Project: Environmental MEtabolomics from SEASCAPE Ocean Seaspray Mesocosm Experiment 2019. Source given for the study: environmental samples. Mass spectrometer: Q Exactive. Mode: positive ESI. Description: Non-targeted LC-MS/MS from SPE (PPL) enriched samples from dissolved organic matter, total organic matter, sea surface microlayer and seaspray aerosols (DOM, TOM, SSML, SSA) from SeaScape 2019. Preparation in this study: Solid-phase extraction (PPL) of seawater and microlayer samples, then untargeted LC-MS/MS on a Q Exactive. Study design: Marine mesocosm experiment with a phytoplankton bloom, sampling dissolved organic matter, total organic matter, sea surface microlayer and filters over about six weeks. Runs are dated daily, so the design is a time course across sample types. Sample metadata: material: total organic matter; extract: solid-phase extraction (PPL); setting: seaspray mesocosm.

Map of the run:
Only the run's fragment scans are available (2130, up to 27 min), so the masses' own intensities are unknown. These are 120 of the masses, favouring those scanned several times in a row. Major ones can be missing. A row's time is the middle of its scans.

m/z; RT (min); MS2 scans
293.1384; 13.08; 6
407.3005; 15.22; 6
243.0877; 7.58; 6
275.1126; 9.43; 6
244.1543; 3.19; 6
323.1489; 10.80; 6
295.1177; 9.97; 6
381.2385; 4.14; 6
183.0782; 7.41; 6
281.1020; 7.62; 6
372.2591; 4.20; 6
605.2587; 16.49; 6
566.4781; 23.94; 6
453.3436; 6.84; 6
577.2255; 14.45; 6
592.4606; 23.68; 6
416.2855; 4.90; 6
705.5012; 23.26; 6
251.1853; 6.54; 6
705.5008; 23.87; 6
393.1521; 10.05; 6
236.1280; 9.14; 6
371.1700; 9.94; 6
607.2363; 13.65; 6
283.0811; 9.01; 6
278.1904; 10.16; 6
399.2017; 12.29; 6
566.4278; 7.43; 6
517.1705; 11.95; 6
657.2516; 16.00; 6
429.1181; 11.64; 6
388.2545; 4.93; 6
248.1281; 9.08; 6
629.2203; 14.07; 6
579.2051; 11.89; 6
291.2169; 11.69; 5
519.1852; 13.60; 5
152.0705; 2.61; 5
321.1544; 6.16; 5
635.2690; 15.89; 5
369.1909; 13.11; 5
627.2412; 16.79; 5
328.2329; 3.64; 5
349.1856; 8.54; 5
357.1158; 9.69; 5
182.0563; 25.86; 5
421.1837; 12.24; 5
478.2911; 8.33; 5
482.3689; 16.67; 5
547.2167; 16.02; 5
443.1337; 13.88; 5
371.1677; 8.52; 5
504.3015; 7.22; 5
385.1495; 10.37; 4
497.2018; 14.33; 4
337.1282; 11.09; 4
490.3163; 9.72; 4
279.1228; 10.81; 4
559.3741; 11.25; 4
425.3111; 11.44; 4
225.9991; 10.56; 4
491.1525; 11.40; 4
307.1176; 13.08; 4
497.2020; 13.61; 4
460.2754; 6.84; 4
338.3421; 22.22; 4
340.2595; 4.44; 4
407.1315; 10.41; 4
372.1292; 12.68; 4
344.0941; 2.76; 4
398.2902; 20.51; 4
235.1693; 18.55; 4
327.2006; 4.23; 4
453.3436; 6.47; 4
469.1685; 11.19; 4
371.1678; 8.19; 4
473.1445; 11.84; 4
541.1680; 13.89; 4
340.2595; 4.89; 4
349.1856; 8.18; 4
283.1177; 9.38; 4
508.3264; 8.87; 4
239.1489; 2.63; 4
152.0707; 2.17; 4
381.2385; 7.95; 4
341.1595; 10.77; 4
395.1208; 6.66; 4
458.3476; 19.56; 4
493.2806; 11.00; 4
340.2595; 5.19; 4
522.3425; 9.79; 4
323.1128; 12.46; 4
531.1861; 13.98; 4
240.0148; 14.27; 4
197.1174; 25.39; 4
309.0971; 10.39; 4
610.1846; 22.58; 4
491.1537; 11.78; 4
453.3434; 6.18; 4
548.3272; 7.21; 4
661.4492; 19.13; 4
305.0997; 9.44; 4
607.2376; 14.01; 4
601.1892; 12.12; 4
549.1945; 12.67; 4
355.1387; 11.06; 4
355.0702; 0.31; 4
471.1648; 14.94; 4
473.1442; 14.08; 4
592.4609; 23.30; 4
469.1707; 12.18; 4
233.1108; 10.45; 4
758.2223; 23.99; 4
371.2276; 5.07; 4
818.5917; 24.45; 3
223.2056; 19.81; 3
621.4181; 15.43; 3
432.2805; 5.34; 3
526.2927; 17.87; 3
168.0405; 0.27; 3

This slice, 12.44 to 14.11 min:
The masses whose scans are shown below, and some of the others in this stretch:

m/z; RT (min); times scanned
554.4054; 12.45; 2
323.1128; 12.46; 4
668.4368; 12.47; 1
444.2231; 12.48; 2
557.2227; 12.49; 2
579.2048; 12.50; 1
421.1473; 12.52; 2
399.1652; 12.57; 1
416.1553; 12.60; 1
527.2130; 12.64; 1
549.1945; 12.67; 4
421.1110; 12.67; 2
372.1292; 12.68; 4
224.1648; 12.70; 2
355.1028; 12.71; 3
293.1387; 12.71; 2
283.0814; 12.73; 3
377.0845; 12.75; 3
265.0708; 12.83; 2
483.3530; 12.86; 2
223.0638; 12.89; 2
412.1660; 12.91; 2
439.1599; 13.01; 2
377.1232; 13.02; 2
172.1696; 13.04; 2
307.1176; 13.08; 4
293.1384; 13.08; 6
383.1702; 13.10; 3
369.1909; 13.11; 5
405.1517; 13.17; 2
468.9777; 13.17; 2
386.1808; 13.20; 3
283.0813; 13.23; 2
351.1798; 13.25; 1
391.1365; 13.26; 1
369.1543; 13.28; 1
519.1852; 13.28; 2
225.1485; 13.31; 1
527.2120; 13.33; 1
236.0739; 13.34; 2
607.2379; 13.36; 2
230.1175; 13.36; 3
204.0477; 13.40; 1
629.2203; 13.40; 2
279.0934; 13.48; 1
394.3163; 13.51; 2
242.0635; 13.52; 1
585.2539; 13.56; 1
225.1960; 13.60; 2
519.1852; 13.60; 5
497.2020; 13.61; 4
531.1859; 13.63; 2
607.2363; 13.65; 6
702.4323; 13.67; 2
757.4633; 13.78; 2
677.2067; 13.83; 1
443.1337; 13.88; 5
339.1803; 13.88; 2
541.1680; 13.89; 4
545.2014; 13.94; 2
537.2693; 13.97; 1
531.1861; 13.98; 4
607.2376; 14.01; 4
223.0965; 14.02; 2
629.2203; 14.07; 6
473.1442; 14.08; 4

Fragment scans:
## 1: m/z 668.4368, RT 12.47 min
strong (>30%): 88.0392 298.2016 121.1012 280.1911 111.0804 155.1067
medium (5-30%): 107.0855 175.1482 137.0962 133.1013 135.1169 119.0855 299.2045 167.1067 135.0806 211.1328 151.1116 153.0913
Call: Best ion formula, uncertain: C36H62NO10+. Estimated probability 0.85.
Assigned peaks: 88.0392 C3H6NO2+; 107.0855 C8H11+; 111.0804 C7H11O+; 119.0855 C9H11+; 121.1012 C9H13+; 133.1013 C10H13+; 135.0806 C9H11O+; 135.1169 C10H15+; 137.0962 C9H13O+; 151.1116 C10H15O+; 153.0913 C9H13O2+; 155.1067 C9H15O2+; 167.1067 C10H15O2+; 175.1482 C13H19+; 211.1328 C12H19O3+; 280.1911 C16H26NO3+; 298.2016 C16H28NO4+

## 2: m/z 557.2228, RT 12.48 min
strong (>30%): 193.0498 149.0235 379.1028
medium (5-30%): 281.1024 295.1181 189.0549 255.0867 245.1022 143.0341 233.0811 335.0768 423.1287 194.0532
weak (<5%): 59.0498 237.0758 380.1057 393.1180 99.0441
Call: Best ion formula, uncertain: C26H37O13+. Estimated probability 0.67.
Assigned peaks: 143.0341 C6H7O4+; 149.0235 C8H5O3+; 189.0549 C11H9O3+; 193.0498 C10H9O4+; 233.0811 C13H13O4+; 245.1022 C11H17O6+; 255.0867 C12H15O6+; 281.1024 C14H17O6+; 295.1181 C15H19O6+; 335.0768 C16H15O8+; 379.1028 C18H19O9+; 423.1287 C20H23O10+

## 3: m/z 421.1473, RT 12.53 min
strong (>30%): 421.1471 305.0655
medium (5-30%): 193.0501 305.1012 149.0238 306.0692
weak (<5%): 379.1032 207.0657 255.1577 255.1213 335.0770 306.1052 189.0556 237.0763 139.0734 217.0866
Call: C19H26NaO9+; most likely C19H26O9 as [M+Na]+. No structure assigned.

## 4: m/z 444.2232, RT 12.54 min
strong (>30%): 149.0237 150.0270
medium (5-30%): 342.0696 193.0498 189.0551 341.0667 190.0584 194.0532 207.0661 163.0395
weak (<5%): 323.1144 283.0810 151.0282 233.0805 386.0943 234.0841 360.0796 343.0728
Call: C21H34NO9+; most likely C21H30O9 as [M+NH4]+. No structure assigned. Estimated probability 0.83.
Assigned peaks: 149.0237 C8H5O3+; 163.0395 C9H7O3+; 189.0551 C11H9O3+; 193.0498 C10H9O4+; 207.0661 C11H11O4+; 283.0810 C13H15O7+

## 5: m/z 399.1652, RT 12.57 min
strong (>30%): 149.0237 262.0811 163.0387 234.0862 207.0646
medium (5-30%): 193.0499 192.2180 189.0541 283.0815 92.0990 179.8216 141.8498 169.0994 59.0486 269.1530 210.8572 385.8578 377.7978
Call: Appears at about the same time as scan 3, and together they fit one molecule, C19H26O9, as [M+Na]+ there and [M+H]+ here. The ion is then C19H27O9+.
Assigned peaks: 59.0486 C3H7O+; 149.0237 C8H5O3+; 163.0387 C9H7O3+; 189.0541 C11H9O3+; 193.0499 C10H9O4+; 207.0646 C11H11O4+; 269.1530 C18H21O2+; 283.0815 C13H15O7+

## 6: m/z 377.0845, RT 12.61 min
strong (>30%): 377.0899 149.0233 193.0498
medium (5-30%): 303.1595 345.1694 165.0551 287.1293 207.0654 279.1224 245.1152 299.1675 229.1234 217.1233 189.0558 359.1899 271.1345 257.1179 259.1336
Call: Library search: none. No formula scored well.

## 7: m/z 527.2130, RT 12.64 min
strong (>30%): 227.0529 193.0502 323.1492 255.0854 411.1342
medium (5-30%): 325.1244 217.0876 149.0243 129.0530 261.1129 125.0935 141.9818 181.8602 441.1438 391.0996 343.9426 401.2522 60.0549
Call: Best ion formula, uncertain: C25H35O12+. This ion alone may not settle the call.

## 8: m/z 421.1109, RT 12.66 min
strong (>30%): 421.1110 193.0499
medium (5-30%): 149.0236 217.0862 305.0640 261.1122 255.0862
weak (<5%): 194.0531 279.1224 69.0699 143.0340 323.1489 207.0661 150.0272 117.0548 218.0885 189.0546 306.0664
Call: C18H22NaO10+; most likely C18H22O10 as [M+Na]+. No structure assigned. This ion alone may not settle the call. Estimated probability 0.84.
Assigned peaks: 69.0699 C5H9+; 143.0340 C6H7O4+; 149.0236 C8H5O3+; 193.0499 C10H9O4+; 207.0661 C11H11O4+; 217.0862 C13H13O3+; 255.0862 C12H15O6+; 261.1122 C15H17O4+; 279.1224 C15H19O5+; 305.0640 C13H14NaO7+; 421.1110 C18H22NaO10+ precursor

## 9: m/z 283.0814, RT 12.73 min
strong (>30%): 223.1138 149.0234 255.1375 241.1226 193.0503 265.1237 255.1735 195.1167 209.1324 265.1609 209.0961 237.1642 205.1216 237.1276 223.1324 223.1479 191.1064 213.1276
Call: Ion formula C13H15O7+; adduct and structure open. A better scan would help confirm this.

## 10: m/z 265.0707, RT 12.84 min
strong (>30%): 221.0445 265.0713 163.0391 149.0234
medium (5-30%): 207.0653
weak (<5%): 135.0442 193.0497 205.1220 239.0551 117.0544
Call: Ion formula C13H13O6+; adduct and structure open. Estimated probability 0.91.
Assigned peaks: 135.0442 C8H7O2+; 149.0234 C8H5O3+; 163.0391 C9H7O3+; 193.0497 C10H9O4+ loss of C3H4O2; 207.0653 C11H11O4+ loss of C2H2O2; 221.0445 C11H9O5+ loss of C2H4O; 265.0713 C13H13O6+ precursor

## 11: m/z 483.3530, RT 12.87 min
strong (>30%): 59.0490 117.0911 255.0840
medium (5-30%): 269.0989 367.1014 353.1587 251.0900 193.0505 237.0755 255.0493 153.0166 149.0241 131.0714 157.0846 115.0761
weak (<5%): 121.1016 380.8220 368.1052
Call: [M+H]+ of C24H50O9, probably PPG (8), CC(O)COC(C)COC(C)COC(C)COC(C)COC(C)COC(C)COC(C)CO. Estimated probability 0.76. Likely class: Organooxygen compounds. A better scan would help confirm this.
Possible structures for C24H50O9 [M+H]+ (probability): PPG (8), CC(O)COC(C)COC(C)COC(C)COC(C)COC(C)COC(C)COC(C)CO 76%; CC(O)COC(C)COC(C)COC(C)COCC(C)OCC(C)OCC(C)OCC(C)O 5%; other 19%
Assigned peaks: 59.0490 C3H7O+; 115.0761 C6H11O2+; 117.0911 C6H13O2+; 121.1016 C9H13+; 149.0241 C8H5O3+

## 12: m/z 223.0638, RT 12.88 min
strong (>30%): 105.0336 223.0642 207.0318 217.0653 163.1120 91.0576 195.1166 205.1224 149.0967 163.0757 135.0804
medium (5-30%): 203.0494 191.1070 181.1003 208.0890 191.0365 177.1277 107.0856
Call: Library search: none. No formula scored well. Neutral losses: CH4O to 191.0365. Fragments with one fitting formula: 135.0804 C9H11O+, 107.0856 C8H11+.

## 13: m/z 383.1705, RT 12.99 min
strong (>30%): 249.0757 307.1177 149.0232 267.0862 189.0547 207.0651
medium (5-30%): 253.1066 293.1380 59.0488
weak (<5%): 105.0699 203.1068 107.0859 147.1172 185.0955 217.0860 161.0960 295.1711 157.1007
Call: C19H27O8+; most likely C19H26O8 as [M+H]+. No structure assigned. Estimated probability 0.84.
Assigned peaks: 59.0488 C3H7O+; 105.0699 C8H9+; 107.0859 C8H11+; 147.1172 C11H15+; 149.0232 C8H5O3+; 157.1007 C12H13+; 161.0960 C11H13O+; 185.0955 C13H13O+; 189.0547 C11H9O3+; 203.1068 C13H15O2+; 207.0651 C11H11O4+; 217.0860 C13H13O3+; 249.0757 C13H13O5+; 253.1066 C13H17O5+; 267.0862 C13H15O6+; 293.1380 C16H21O5+ loss of C3H6O3; 307.1177 C16H19O6+ loss of C3H8O2

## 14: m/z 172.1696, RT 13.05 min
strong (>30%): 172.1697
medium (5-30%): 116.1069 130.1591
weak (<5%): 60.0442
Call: [M+H]+ of C10H21NO, probably N,N-Dibutylacetamide, CCCCN(CCCC)C(C)=O. Estimated probability 0.71.
Possible structures for C10H21NO [M+H]+ (probability): N,N-Dibutylacetamide, CCCCN(CCCC)C(C)=O 71%; other 29%
Assigned peaks: 60.0442 C2H6NO+; 116.1069 C6H14NO+ (piece *N(CCCC)C(C)=O); 130.1591 C8H20N+ loss of C2H2O; 172.1697 C10H22NO+ precursor

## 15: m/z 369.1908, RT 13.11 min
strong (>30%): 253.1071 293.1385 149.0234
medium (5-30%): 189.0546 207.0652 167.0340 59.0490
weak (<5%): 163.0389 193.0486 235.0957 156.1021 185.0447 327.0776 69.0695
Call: C19H29O7+; most likely C19H28O7 as [M+H]+. No structure assigned. Estimated probability 0.76.
Assigned peaks: 59.0490 C3H7O+; 149.0234 C8H5O3+; 163.0389 C9H7O3+; 167.0340 C8H7O4+; 189.0546 C11H9O3+; 193.0486 C10H9O4+; 207.0652 C11H11O4+; 253.1071 C13H17O5+; 293.1385 C16H21O5+ loss of C3H8O2

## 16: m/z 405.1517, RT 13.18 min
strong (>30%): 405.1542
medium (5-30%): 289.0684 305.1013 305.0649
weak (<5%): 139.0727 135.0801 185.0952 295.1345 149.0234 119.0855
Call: Comes out with scan 13, and together they fit one molecule, C19H26O8, as [M+H]+ there and [M+Na]+ here. That would make the ion C19H26NaO8+.
Assigned peaks: 119.0855 C9H11+; 135.0801 C9H11O+; 139.0727 C6H12NaO2+; 149.0234 C8H5O3+; 185.0952 C13H13O+; 289.0684 C13H14NaO6+; 305.1013 C16H17O6+; 405.1542 C19H26NaO8+ precursor

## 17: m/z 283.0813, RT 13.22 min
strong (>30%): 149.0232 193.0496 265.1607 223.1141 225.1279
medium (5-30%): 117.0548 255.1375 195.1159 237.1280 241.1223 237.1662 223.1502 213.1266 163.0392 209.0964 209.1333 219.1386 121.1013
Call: C13H15O7+; most likely C13H14O7 as [M+H]+. No structure assigned.

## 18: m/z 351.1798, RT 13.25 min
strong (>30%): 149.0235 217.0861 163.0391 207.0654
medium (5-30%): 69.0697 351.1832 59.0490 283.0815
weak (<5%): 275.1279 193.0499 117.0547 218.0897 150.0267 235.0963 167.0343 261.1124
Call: Best ion formula, uncertain: C19H27O6+. Estimated probability 0.89.
Assigned peaks: 59.0490 C3H7O+; 69.0697 C5H9+; 149.0235 C8H5O3+; 163.0391 C9H7O3+; 193.0499 C10H9O4+; 207.0654 C11H11O4+; 217.0861 C13H13O3+; 275.1279 C16H19O4+ loss of C3H8O2; 351.1832 C19H27O6+ precursor

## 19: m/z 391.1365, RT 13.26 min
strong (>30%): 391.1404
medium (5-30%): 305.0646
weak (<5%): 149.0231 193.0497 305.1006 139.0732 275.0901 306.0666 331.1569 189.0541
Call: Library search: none. Tentative formulas, best first: C18H24NaO8+ 0.62. The first would be C18H24O8 as [M+Na]+. Under C18H24NaO8+: peaks explained: 305.1006 C14H18NaO6+, 193.0497 C10H9O4+, 189.0541 C11H9O3+, 149.0231 C8H5O3+, 139.0732 C6H12NaO2+.

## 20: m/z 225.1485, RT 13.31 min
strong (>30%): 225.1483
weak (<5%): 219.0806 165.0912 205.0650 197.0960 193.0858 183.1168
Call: Best ion formula, uncertain: C13H21O3+. A better scan would help confirm this.

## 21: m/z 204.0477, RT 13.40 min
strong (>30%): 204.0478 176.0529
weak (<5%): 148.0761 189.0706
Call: Ion formula C11H10NOS+; adduct and structure open. Estimated probability 0.97.
Assigned peaks: 176.0529 C10H10NS+ loss of CO; 204.0478 C11H10NOS+ precursor

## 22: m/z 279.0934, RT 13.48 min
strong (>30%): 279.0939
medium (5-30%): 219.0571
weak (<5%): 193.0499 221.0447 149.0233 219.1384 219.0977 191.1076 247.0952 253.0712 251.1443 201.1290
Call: Ion formula C18H16OP+; adduct and structure open.

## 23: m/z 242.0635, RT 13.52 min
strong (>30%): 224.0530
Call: C14H12NOS+; most likely C14H11NOS as [M+H]+. No structure assigned. Estimated probability 0.76.
Possible structures for C14H11NOS [M+H]+ (probability): 1,3-benzothiazol-2-yl(phenyl)methanol, OC(c1ccccc1)c1nc2ccccc2s1 29%; other 71%
Assigned peaks: 224.0530 C14H10NS+ loss of H2O

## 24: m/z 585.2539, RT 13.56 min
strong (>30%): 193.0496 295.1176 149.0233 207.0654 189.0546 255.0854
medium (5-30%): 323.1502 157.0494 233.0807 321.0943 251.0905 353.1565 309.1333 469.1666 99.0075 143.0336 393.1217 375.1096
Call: C28H41O13+; most likely C28H40O13 as [M+H]+. No structure assigned. This ion alone may not settle the call. Estimated probability 0.75.
Assigned peaks: 99.0075 C4H3O3+; 143.0336 C6H7O4+; 149.0233 C8H5O3+; 157.0494 C7H9O4+; 189.0546 C11H9O3+; 193.0496 C10H9O4+; 207.0654 C11H11O4+; 233.0807 C13H13O4+; 251.0905 C13H15O5+; 255.0854 C12H15O6+; 295.1176 C15H19O6+; 309.1333 C16H21O6+

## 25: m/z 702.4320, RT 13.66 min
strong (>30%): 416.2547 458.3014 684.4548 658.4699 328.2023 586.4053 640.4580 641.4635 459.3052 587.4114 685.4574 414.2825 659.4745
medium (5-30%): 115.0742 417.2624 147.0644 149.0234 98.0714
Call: C38H60N3O9+; most likely C38H59N3O9 as [M+H]+. No structure assigned. A better scan would help confirm this. Estimated probability 0.73.
Assigned peaks: 98.0714 C4H8N3+; 147.0644 C6H11O4+; 149.0234 C8H5O3+; 328.2023 C19H26N3O2+; 416.2547 C23H34N3O4+; 458.3014 C26H40N3O4+; 586.4053 C30H56N3O8+

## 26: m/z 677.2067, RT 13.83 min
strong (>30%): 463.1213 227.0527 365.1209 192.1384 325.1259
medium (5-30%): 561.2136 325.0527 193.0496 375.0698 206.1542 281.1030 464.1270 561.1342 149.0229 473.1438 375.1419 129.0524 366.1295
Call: C30H38NaO16+; most likely C30H38O16 as [M+Na]+. No structure assigned. A better scan would help confirm this. Estimated probability 0.83.
Assigned peaks: 129.0524 C4H10NaO3+; 149.0229 C8H5O3+; 193.0496 C10H9O4+; 227.0527 C8H12NaO6+; 281.1030 C14H17O6+; 325.0527 C12H14NaO9+; 325.1259 C14H22NaO7+; 365.1209 C16H22NaO8+; 366.1295 C16H23NaO8+•; 375.1419 C18H24NaO7+; 463.1213 C20H24NaO11+; 473.1438 C24H25O10+

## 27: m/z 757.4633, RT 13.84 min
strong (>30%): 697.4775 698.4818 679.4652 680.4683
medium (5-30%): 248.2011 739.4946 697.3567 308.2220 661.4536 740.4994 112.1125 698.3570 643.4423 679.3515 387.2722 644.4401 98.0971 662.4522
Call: Best ion formula, uncertain: C42H65N2O10+. A better scan would help confirm this.

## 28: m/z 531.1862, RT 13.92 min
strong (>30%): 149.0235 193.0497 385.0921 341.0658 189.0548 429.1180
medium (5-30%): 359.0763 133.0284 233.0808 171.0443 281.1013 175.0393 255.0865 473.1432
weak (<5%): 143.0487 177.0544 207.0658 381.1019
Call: Best ion formula, uncertain: C27H31O11+. Estimated probability 0.64.
Assigned peaks: 133.0284 C8H5O2+; 143.0487 C10H7O+; 149.0235 C8H5O3+; 171.0443 C11H7O2+; 175.0393 C10H7O3+; 189.0548 C11H9O3+; 193.0497 C10H9O4+; 233.0808 C13H13O4+; 255.0865 C12H15O6+; 281.1013 C14H17O6+; 341.0658 C18H13O7+; 359.0763 C18H15O8+; 385.0921 C20H17O8+; 429.1180 C22H21O9+; 473.1432 C24H25O10+ loss of C3H6O

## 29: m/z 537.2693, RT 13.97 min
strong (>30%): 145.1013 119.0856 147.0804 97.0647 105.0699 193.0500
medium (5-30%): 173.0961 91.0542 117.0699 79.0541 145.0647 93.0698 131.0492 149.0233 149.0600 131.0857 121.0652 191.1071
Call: Ion formula C28H41O10+; adduct and structure open. Estimated probability 0.97.
Assigned peaks: 79.0541 C6H7+; 91.0542 C7H7+; 93.0698 C7H9+; 97.0647 C6H9O+; 105.0699 C8H9+; 117.0699 C9H9+; 119.0856 C9H11+; 121.0652 C8H9O+; 131.0492 C9H7O+; 131.0857 C10H11+; 145.0647 C10H9O+; 145.1013 C11H13+; 147.0804 C10H11O+; 149.0233 C8H5O3+; 149.0600 C9H9O2+; 173.0961 C12H13O+; 191.1071 C12H15O2+; 193.0500 C10H9O4+

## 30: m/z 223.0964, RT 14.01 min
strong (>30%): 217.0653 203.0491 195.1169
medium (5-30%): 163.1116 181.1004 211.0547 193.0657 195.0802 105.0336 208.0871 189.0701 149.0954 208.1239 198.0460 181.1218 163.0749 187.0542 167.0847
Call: Ion formula C12H15O4+; adduct and structure open. A better scan would help confirm this.

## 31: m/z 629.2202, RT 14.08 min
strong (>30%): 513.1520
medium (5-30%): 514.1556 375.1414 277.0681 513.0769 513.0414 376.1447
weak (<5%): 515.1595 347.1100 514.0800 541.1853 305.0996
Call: C30H38NaO13+; most likely C30H38O13 as [M+Na]+. No structure assigned. A better scan would help confirm this. Estimated probability 0.92.
Assigned peaks: 277.0681 C12H14NaO6+; 375.1414 C18H24NaO7+

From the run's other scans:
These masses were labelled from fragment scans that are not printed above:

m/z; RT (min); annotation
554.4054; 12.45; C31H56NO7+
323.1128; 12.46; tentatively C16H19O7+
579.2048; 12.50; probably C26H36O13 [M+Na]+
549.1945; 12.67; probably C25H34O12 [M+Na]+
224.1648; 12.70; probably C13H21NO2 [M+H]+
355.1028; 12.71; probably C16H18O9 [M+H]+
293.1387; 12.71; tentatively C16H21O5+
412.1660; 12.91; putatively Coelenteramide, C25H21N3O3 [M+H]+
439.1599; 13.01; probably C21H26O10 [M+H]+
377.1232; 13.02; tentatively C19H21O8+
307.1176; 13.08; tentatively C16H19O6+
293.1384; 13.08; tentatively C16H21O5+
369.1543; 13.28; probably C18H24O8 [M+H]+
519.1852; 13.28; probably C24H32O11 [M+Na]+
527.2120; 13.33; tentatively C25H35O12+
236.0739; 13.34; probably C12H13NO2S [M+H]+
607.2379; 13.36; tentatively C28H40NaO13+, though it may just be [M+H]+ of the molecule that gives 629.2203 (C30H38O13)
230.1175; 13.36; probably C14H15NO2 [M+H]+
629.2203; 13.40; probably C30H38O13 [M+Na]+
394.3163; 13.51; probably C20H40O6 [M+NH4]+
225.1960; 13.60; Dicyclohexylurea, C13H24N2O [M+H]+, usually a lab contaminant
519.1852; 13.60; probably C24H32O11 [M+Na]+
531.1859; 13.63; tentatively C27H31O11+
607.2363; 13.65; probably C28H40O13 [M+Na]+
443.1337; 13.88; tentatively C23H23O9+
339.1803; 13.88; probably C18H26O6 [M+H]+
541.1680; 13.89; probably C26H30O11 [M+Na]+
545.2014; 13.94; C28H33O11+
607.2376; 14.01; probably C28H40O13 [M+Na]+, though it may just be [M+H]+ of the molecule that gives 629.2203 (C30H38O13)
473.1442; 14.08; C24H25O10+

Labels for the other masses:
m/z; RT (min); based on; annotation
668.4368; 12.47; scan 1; tentatively C36H62NO10+
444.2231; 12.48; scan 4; probably C21H30O9 [M+NH4]+
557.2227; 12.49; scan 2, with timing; probably [M+H]+ of the molecule that gives 579.2048 (C26H36O13)
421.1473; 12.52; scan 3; probably C19H26O9 [M+Na]+
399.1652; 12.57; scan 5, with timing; probably [M+H]+ of the molecule that gives 421.1473 (C19H26O9)
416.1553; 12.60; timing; probably [M+NH4]+ of the molecule that gives 421.1110 (C18H22O10)
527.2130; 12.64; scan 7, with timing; probably [M+H]+ of the molecule that gives 549.1945 (C25H34O12)
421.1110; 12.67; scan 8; probably C18H22O10 [M+Na]+
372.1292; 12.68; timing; probably [M+NH4]+ of the molecule that gives 355.1028 (C16H18O9)
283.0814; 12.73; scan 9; probably C13H15O7+
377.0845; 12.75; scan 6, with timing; probably [M+Na]+ of the molecule that gives 355.1028 (C16H18O9)
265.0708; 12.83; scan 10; C13H13O6+
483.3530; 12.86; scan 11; likely PPG (8), C24H50O9 [M+H]+, usually a lab contaminant
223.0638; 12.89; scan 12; unknown
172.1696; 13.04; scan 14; likely N,N-Dibutylacetamide, C10H21NO [M+H]+, usually a lab contaminant
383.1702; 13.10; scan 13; probably C19H26O8 [M+H]+
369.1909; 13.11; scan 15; probably C19H28O7 [M+H]+
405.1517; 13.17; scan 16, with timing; probably [M+Na]+ of the molecule that gives 383.1702 (C19H26O8)
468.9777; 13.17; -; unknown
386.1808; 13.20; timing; probably [M+NH4]+ of the molecule that gives 369.1543 (C18H24O8)
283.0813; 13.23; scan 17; probably C13H14O7 [M+H]+
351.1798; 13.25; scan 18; tentatively C19H27O6+
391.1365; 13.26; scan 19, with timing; probably [M+Na]+ of the molecule that gives 369.1543 (C18H24O8)
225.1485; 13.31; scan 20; tentatively C13H21O3+
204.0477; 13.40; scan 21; C11H10NOS+
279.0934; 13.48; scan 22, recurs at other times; probably C18H16OP+ (perhaps background, or a peak's tail)
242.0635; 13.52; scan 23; probably C14H11NOS [M+H]+
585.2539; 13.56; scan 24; probably C28H40O13 [M+H]+
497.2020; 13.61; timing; probably [M+H]+ of the molecule that gives 519.1852 (C24H32O11)
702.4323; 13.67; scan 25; probably C38H59N3O9 [M+H]+
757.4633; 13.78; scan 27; tentatively C42H65N2O10+
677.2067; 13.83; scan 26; probably C30H38O16 [M+Na]+
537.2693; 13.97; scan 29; C28H41O10+
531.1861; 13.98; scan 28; tentatively C27H31O11+
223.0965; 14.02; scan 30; probably C12H15O4+
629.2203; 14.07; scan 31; probably C30H38O13 [M+Na]+

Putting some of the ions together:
- At 12.50 min, 2 masses probably come from one molecule, C26H36O13: 579.2048 [M+Na]+ and 557.2227 [M+H]+.
- At 12.52 min, 2 masses probably come from one molecule, C19H26O9: 421.1473 [M+Na]+ and 399.1652 [M+H]+.
- At 12.67 min, 2 masses probably come from one molecule, C25H34O12: 549.1945 [M+Na]+ and 527.2130 [M+H]+.
- At 12.67 min, 2 masses probably come from one molecule, C18H22O10: 421.1110 [M+Na]+ and 416.1553 [M+NH4]+.
- At 12.71 min, 3 masses probably come from one molecule, C16H18O9: 355.1028 [M+H]+, 377.0845 [M+Na]+ and 372.1292 [M+NH4]+.
- At 13.10 min, 2 masses probably come from one molecule, C19H26O8: 383.1702 [M+H]+ and 405.1517 [M+Na]+.
- At 13.28 min, 3 masses probably come from one molecule, C18H24O8: 369.1543 [M+H]+, 391.1365 [M+Na]+ and 386.1808 [M+NH4]+.
- At 13.60 min, 2 masses probably come from one molecule, C24H32O11: 519.1852 [M+Na]+ and 497.2020 [M+H]+.